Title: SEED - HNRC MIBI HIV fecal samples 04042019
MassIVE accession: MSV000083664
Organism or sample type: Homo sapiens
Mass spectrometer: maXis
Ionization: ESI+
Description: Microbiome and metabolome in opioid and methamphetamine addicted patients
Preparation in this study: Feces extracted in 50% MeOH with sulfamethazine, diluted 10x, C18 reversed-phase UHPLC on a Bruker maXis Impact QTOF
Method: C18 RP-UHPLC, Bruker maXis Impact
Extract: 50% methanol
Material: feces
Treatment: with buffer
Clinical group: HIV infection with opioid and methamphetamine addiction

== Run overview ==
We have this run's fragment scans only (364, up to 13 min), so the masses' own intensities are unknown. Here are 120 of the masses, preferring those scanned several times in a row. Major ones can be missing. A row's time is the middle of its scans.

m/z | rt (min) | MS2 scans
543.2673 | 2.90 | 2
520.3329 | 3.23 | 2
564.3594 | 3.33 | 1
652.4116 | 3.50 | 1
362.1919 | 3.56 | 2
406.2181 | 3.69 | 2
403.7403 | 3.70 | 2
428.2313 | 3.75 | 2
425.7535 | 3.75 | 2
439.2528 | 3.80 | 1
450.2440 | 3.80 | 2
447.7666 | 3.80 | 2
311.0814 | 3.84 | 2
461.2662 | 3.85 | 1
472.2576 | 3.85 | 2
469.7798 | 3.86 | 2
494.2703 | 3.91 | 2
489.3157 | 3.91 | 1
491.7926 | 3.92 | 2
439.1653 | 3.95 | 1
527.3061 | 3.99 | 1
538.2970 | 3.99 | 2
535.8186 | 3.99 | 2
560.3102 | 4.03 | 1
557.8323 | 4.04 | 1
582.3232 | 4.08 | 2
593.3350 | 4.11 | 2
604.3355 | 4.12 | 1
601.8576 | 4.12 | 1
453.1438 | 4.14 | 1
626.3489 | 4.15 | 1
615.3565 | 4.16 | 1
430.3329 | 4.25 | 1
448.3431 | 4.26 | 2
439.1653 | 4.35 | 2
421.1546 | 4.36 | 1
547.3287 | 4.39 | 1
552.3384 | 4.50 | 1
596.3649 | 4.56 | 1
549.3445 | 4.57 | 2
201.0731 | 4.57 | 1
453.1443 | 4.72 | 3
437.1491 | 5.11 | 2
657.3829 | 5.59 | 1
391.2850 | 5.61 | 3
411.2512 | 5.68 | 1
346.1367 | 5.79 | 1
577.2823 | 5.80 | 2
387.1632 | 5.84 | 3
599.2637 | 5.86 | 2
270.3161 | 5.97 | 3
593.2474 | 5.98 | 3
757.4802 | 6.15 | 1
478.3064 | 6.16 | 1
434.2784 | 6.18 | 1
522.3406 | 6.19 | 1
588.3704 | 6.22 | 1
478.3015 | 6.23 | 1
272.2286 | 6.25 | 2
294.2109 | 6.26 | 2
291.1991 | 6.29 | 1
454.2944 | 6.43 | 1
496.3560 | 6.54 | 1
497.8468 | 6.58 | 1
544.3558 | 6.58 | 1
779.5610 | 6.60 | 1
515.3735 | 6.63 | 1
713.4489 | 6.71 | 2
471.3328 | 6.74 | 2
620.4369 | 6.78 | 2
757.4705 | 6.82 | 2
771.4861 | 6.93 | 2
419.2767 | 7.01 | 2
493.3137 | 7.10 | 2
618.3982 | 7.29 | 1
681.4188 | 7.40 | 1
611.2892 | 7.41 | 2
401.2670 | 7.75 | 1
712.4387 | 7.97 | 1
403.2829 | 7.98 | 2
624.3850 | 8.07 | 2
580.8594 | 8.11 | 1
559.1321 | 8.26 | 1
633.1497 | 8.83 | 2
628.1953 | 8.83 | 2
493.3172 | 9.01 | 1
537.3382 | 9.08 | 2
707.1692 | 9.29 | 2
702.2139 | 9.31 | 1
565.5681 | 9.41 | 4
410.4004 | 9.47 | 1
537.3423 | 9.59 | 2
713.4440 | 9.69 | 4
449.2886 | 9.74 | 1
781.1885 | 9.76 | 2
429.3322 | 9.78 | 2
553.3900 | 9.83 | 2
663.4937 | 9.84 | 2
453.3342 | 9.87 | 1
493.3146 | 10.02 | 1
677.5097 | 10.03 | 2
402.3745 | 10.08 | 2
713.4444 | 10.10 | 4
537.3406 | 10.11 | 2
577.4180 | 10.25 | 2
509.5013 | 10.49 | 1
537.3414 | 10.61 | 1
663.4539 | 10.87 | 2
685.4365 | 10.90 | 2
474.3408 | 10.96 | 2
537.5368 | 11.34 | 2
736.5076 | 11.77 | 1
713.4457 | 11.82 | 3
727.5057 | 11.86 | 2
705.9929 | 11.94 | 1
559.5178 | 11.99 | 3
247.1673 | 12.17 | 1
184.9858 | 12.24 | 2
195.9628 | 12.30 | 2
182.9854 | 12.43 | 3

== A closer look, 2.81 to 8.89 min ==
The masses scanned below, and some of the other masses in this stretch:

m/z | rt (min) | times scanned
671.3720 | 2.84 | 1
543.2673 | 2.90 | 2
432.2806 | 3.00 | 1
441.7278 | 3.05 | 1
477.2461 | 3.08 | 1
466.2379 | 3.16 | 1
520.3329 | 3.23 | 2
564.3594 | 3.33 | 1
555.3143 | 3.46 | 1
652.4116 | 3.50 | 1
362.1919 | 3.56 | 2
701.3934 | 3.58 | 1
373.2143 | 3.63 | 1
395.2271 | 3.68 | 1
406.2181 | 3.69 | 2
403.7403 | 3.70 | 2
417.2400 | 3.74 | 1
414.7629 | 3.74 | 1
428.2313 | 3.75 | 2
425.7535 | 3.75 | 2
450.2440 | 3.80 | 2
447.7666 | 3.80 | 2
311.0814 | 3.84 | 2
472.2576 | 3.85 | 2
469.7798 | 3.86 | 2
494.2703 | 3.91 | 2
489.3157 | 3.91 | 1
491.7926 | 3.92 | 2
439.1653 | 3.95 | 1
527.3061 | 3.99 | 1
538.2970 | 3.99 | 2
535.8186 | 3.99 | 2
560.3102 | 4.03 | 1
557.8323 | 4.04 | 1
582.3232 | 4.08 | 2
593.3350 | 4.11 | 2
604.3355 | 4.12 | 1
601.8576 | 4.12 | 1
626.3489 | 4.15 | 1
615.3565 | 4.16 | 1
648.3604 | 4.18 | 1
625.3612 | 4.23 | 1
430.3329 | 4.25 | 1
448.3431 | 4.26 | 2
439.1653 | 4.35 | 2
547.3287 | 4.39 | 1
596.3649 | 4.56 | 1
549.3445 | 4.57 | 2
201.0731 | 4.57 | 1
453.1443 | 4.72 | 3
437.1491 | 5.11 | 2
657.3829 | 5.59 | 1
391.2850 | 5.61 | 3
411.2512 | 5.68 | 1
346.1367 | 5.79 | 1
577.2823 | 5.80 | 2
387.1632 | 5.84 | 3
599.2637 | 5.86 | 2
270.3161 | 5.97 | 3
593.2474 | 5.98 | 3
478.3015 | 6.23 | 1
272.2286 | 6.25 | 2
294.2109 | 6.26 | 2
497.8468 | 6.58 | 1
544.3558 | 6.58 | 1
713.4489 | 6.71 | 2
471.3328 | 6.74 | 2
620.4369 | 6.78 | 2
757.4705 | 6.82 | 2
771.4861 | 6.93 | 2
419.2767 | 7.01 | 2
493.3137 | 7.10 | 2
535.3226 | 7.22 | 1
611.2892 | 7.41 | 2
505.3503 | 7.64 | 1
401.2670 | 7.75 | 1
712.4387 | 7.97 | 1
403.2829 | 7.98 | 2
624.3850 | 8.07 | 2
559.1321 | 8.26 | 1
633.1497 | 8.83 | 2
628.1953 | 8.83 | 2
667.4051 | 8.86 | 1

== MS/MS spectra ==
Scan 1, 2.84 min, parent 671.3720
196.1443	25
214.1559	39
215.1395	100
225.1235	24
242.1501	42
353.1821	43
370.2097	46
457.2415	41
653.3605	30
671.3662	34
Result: Losses from the precursor: H2O to 653.3605. Tentative formulas, best first: C28H55N4O14+ 0.08. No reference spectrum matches.

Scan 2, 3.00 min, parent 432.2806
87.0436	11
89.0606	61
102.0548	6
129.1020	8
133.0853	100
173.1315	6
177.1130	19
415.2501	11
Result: [M+NH4]+ of C18H38O10, probably Nonaethylene glycol, OCCOCCOCCOCCOCCOCCOCCOCCOCCO.
Structure candidates for C18H38O10 [M+NH4]+, most likely first: Nonaethylene glycol, OCCOCCOCCOCCOCCOCCOCCOCCOCCO (0.87) | other (0.13)
Peaks: 87.0436 C4H7O2+ | 89.0606 C4H9O2+ from *CCOCCO | 133.0853 C6H13O3+ from *CCOCCOCCO | 177.1130 C8H17O4+ from *CCOCCOCCOCCO

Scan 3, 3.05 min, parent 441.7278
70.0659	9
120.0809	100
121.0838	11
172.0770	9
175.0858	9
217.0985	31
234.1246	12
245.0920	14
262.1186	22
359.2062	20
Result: By mass alone: 120.0809 C8H10N+, 70.0659 C4H8N+. Formula: undetermined. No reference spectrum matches.

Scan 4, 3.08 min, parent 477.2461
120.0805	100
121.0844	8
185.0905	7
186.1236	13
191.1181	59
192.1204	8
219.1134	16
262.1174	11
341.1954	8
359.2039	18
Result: By mass alone: 120.0805 C8H10N+. Formula: undetermined. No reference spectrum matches.

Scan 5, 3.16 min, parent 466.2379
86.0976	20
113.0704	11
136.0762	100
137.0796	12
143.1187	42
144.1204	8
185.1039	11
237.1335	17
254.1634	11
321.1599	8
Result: By mass alone: 143.1187 C7H15N2O+, 136.0762 C8H10NO+, 113.0704 C5H9N2O+. Formula: undetermined. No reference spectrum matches.

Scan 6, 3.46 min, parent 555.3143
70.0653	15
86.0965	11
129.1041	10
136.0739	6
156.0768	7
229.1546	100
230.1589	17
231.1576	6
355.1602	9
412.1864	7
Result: By mass alone: 156.0768 C6H10N3O2+, 86.0965 C5H12N+, 70.0653 C4H8N+. Formula: undetermined. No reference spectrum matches.

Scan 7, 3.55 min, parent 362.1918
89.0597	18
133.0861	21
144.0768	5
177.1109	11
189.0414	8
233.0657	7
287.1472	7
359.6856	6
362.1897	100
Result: By mass alone: 144.0768 C5H10N3O2+, 133.0861 C6H13O3+, 89.0597 C4H9O2+. Tentative formulas, best first: C15H28N3O7+ 0.09. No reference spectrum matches.

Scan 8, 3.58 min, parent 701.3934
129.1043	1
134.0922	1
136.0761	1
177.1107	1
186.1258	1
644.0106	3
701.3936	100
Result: Ion formula probably C30H62NaO16+. Another ion of the same compound would help confirm this.

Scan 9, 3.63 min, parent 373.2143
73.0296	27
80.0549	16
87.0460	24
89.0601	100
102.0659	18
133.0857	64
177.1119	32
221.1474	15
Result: By mass alone: 102.0659 C3H8N3O+, 89.0601 C4H9O2+. Formula: undetermined. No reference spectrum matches.

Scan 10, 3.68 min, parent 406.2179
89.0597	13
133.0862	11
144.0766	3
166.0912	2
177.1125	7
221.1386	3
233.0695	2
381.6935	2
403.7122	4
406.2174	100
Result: By mass alone: 144.0766 C5H10N3O2+, 133.0862 C6H13O3+, 89.0597 C4H9O2+. Formula: undetermined. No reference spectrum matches.

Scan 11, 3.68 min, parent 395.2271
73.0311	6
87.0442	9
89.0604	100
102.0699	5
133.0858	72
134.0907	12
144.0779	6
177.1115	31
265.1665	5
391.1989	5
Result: Probably not a sample metabolite as such: magnesium adduct ion, MgC18H33N3O5+.

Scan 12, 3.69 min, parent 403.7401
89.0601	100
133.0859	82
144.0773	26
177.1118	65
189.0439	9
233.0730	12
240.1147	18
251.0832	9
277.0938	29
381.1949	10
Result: By mass alone: 89.0601 C4H9O2+. Formula: undetermined. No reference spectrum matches.

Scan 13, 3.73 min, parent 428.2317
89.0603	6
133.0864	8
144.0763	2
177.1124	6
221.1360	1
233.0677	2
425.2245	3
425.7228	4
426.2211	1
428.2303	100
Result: By mass alone: 144.0763 C5H10N3O2+, 133.0864 C6H13O3+, 89.0603 C4H9O2+. Formula: undetermined. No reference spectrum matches.

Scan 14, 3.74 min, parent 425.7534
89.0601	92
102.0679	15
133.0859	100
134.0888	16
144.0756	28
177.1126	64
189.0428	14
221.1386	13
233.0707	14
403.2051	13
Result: By mass alone: 89.0601 C4H9O2+. Formula: undetermined. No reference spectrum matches.

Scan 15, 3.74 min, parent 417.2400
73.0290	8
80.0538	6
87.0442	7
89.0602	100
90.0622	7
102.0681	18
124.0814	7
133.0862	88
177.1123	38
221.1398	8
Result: Probably not a sample metabolite as such: magnesium adduct ion, MgC13H37N4O9+.

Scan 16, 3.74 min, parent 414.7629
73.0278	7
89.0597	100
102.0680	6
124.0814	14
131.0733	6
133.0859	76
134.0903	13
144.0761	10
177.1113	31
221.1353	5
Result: By mass alone: 144.0761 C5H10N3O2+, 89.0597 C4H9O2+, 73.0278 C3H5O2+. Formula: undetermined. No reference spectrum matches.

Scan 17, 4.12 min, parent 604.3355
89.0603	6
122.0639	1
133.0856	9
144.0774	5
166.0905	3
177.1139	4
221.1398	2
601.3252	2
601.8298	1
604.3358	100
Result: By mass alone: 89.0603 C4H9O2+. Formula: undetermined. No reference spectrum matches.

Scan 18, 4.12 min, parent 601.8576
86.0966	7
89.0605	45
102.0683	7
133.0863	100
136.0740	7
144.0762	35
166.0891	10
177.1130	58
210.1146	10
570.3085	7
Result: By mass alone: 144.0762 C5H10N3O2+, 133.0863 C6H13O3+, 89.0605 C4H9O2+, 86.0966 C5H12N+. Formula: undetermined. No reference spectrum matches.

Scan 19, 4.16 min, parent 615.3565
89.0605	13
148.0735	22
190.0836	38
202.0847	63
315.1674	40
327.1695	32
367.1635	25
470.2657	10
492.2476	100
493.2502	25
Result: By mass alone: 89.0605 C4H9O2+. Formula: undetermined. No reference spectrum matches.

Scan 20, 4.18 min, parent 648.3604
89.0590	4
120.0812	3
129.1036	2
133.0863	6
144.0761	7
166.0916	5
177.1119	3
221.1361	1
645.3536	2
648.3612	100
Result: By mass alone: 144.0761 C5H10N3O2+, 133.0863 C6H13O3+, 120.0812 C8H10N+, 89.0590 C4H9O2+. Formula: undetermined. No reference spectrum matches.

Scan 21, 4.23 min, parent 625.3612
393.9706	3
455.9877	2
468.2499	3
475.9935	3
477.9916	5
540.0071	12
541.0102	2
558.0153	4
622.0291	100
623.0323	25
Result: Composition C34H49N4O7+; not identified further. This scan alone may not settle the call. Much of the strong signal is not assigned to this ion.

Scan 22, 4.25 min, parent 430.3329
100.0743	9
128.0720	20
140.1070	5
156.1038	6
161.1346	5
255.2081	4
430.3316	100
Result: Composition C27H44NO3+; not identified further. This scan alone may not settle the call.

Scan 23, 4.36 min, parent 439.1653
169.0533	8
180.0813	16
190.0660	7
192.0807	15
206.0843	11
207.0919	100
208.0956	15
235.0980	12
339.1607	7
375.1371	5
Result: [M+H]+ of C22H23ClN6O2; a weak lead is CC(O)CCc1nc(Cl)c(CO)n1Cc1ccc(-c2ccccc2-c2nn[nH]n2)cc1 or something close to it.
Structure candidates for C22H23ClN6O2 [M+H]+, most likely first: CC(O)CCc1nc(Cl)c(CO)n1Cc1ccc(-c2ccccc2-c2nn[nH]n2)cc1 (0.41) | CCCC(O)c1nc(Cl)c(CO)n1Cc1ccc(-c2ccccc2-c2nn[nH]n2)cc1 (0.06) | other (0.53)
Peaks: 169.0533 C8H10ClN2+ | 180.0813 C13H10N+ | 190.0660 C14H8N+ | 192.0807 C14H10N+ | 206.0843 C14H10N2+• | 207.0919 C14H11N2+ | 235.0980 C14H11N4+ | 339.1607 C22H19N4+

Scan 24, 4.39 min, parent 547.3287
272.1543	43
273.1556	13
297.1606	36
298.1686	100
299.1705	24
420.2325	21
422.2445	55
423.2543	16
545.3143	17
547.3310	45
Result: Ion formula probably C32H43N4O4+. This scan alone may not settle the call.
Peaks: 297.1606 C18H21N2O2+ | 298.1686 C18H22N2O2+• | 420.2325 C30H30NO+ | 422.2445 C25H32N3O3+ loss of C7H11NO | 423.2543 C27H35O4+ loss of C5H8N4 | 547.3310 C32H43N4O4+ precursor

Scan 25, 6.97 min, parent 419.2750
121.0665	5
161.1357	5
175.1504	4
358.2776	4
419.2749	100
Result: Ion formula probably C23H40NaO5+. This scan alone may not settle the call.

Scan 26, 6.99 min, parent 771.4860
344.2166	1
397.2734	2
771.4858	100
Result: Ion formula probably C39H72NaO13+. Another ion of the same compound would help confirm this.

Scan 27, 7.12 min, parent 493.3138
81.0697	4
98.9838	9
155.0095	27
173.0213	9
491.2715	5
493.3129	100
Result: Ion formula probably C26H46NaO7+. This scan alone may not settle the call.

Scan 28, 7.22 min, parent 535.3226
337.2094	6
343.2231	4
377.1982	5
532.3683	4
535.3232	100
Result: Ion formula probably C28H48NaO8+. This scan alone may not settle the call.

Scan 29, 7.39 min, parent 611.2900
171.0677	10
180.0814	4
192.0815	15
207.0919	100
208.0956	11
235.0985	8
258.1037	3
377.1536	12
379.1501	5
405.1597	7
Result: Ion C35H40ClN6O2+, likely [M+H]+ of C35H39ClN6O2; structure open.
Peaks: 180.0814 C13H10N+ | 192.0815 C14H10N+ | 207.0919 C14H11N2+ | 235.0985 C14H11N4+

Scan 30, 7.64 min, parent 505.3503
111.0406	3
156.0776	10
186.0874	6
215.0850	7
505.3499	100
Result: Ion formula probably C28H50NaO6+. This scan alone may not settle the call.

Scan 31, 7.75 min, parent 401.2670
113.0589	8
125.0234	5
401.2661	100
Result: Ion formula probably C23H38NaO4+. This scan alone may not settle the call.
Peaks: 113.0589 C6H9O2+ | 125.0234 C6H5O3+ | 401.2661 C23H38NaO4+ precursor

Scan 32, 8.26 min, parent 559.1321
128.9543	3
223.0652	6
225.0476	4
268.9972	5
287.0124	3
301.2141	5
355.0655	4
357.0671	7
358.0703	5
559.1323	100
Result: Likely siloxane background ion. This scan alone may not settle the call.

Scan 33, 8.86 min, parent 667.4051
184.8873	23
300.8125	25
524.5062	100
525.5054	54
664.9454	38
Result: Ion formula probably C34H60NaO11+. Another ion of the same compound would help confirm this.

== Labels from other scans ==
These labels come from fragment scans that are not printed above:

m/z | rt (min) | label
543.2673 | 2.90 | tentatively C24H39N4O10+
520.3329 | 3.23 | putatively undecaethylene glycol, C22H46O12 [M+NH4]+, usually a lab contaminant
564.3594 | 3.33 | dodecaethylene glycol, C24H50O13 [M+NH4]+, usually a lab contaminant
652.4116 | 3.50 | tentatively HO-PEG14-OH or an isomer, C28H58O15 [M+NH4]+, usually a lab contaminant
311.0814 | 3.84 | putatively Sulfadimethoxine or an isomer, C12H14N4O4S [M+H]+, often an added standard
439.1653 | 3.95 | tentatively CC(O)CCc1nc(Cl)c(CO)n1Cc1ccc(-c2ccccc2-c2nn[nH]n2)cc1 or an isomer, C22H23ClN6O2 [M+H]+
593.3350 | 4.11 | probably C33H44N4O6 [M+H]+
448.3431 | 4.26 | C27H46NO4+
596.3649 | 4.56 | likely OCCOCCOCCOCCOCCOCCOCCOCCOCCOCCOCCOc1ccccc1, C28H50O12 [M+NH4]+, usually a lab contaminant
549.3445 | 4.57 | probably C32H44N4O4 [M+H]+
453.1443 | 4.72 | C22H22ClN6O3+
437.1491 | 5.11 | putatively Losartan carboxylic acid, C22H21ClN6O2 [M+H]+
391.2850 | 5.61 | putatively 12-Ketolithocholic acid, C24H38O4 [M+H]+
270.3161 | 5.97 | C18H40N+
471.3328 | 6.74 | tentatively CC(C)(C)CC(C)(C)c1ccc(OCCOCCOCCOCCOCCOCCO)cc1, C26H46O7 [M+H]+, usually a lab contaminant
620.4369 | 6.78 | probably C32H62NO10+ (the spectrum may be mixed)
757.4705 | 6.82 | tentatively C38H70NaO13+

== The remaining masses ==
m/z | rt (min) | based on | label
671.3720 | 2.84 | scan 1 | unknown
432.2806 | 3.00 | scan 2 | likely Nonaethylene glycol, C18H38O10 [M+NH4]+, usually a lab contaminant
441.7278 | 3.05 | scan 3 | unknown
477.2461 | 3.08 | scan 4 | unknown
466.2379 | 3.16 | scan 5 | unknown
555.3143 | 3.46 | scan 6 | unknown
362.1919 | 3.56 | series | likely an ethoxylated polymer, in a series with steps of C2H4O
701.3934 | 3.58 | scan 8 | tentatively C30H62NaO16+
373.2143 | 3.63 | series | likely an ethoxylated polymer, in a series with steps of C2H4O
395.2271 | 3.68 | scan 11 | probably a magnesium adduct ion, in a PEG-type series, so probably a contaminant
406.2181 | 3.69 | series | likely an ethoxylated polymer, in a series with steps of C2H4O
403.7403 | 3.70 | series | likely an ethoxylated polymer, in a series with steps of C2H4O
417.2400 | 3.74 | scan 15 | probably a magnesium adduct ion, in a PEG-type series, so probably a contaminant
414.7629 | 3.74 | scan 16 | unknown
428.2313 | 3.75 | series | likely an ethoxylated polymer, in a series with steps of C2H4O
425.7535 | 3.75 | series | likely an ethoxylated polymer, in a series with steps of C2H4O
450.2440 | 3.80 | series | likely an ethoxylated polymer, in a series with steps of C2H4O
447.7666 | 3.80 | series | likely an ethoxylated polymer, in a series with steps of C2H4O
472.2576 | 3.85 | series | likely an ethoxylated polymer, in a series with steps of C2H4O
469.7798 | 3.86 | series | likely an ethoxylated polymer, in a series with steps of C2H4O
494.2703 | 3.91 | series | likely an ethoxylated polymer, in a series with steps of C2H4O
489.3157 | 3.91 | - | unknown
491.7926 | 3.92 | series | likely an ethoxylated polymer, in a series with steps of C2H4O
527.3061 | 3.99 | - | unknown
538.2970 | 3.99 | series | likely an ethoxylated polymer, in a series with steps of C2H4O
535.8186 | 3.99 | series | likely an ethoxylated polymer, in a series with steps of C2H4O
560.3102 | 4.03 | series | likely an ethoxylated polymer, in a series with steps of C2H4O
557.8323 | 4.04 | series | likely an ethoxylated polymer, in a series with steps of C2H4O
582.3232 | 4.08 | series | likely an ethoxylated polymer, in a series with steps of C2H4O
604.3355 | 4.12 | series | likely an ethoxylated polymer, in a series with steps of C2H4O
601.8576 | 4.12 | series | likely an ethoxylated polymer, in a series with steps of C2H4O
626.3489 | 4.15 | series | likely an ethoxylated polymer, in a series with steps of C2H4O
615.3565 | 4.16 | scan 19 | unknown
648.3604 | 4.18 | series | likely an ethoxylated polymer, in a series with steps of C2H4O
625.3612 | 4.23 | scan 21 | probably C34H49N4O7+ (the spectrum may be mixed)
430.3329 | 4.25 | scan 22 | probably C27H44NO3+
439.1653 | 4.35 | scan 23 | tentatively CC(O)CCc1nc(Cl)c(CO)n1Cc1ccc(-c2ccccc2-c2nn[nH]n2)cc1 or an isomer, C22H23ClN6O2 [M+H]+
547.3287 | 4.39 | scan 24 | tentatively C32H43N4O4+
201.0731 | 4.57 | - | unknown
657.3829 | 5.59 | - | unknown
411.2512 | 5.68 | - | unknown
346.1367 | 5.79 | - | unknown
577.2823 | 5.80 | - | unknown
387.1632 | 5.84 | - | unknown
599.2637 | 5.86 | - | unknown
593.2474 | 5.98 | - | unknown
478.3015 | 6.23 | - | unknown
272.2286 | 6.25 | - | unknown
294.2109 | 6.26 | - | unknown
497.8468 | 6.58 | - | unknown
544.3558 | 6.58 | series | likely an ethoxylated polymer, in a series with steps of C2H4O
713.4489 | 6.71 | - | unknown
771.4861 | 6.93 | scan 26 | tentatively C39H72NaO13+
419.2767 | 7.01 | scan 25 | tentatively C23H40NaO5+
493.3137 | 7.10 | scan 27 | tentatively C26H46NaO7+
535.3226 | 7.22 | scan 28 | tentatively C28H48NaO8+
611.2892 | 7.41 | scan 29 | probably C35H39ClN6O2 [M+H]+
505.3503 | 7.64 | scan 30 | tentatively C28H50NaO6+
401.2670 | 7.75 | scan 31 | tentatively C23H38NaO4+
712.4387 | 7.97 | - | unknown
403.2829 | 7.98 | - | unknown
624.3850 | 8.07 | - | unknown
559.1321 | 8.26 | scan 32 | probably a siloxane background ion
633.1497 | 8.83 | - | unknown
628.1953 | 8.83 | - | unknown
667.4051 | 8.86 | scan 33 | tentatively C34H60NaO11+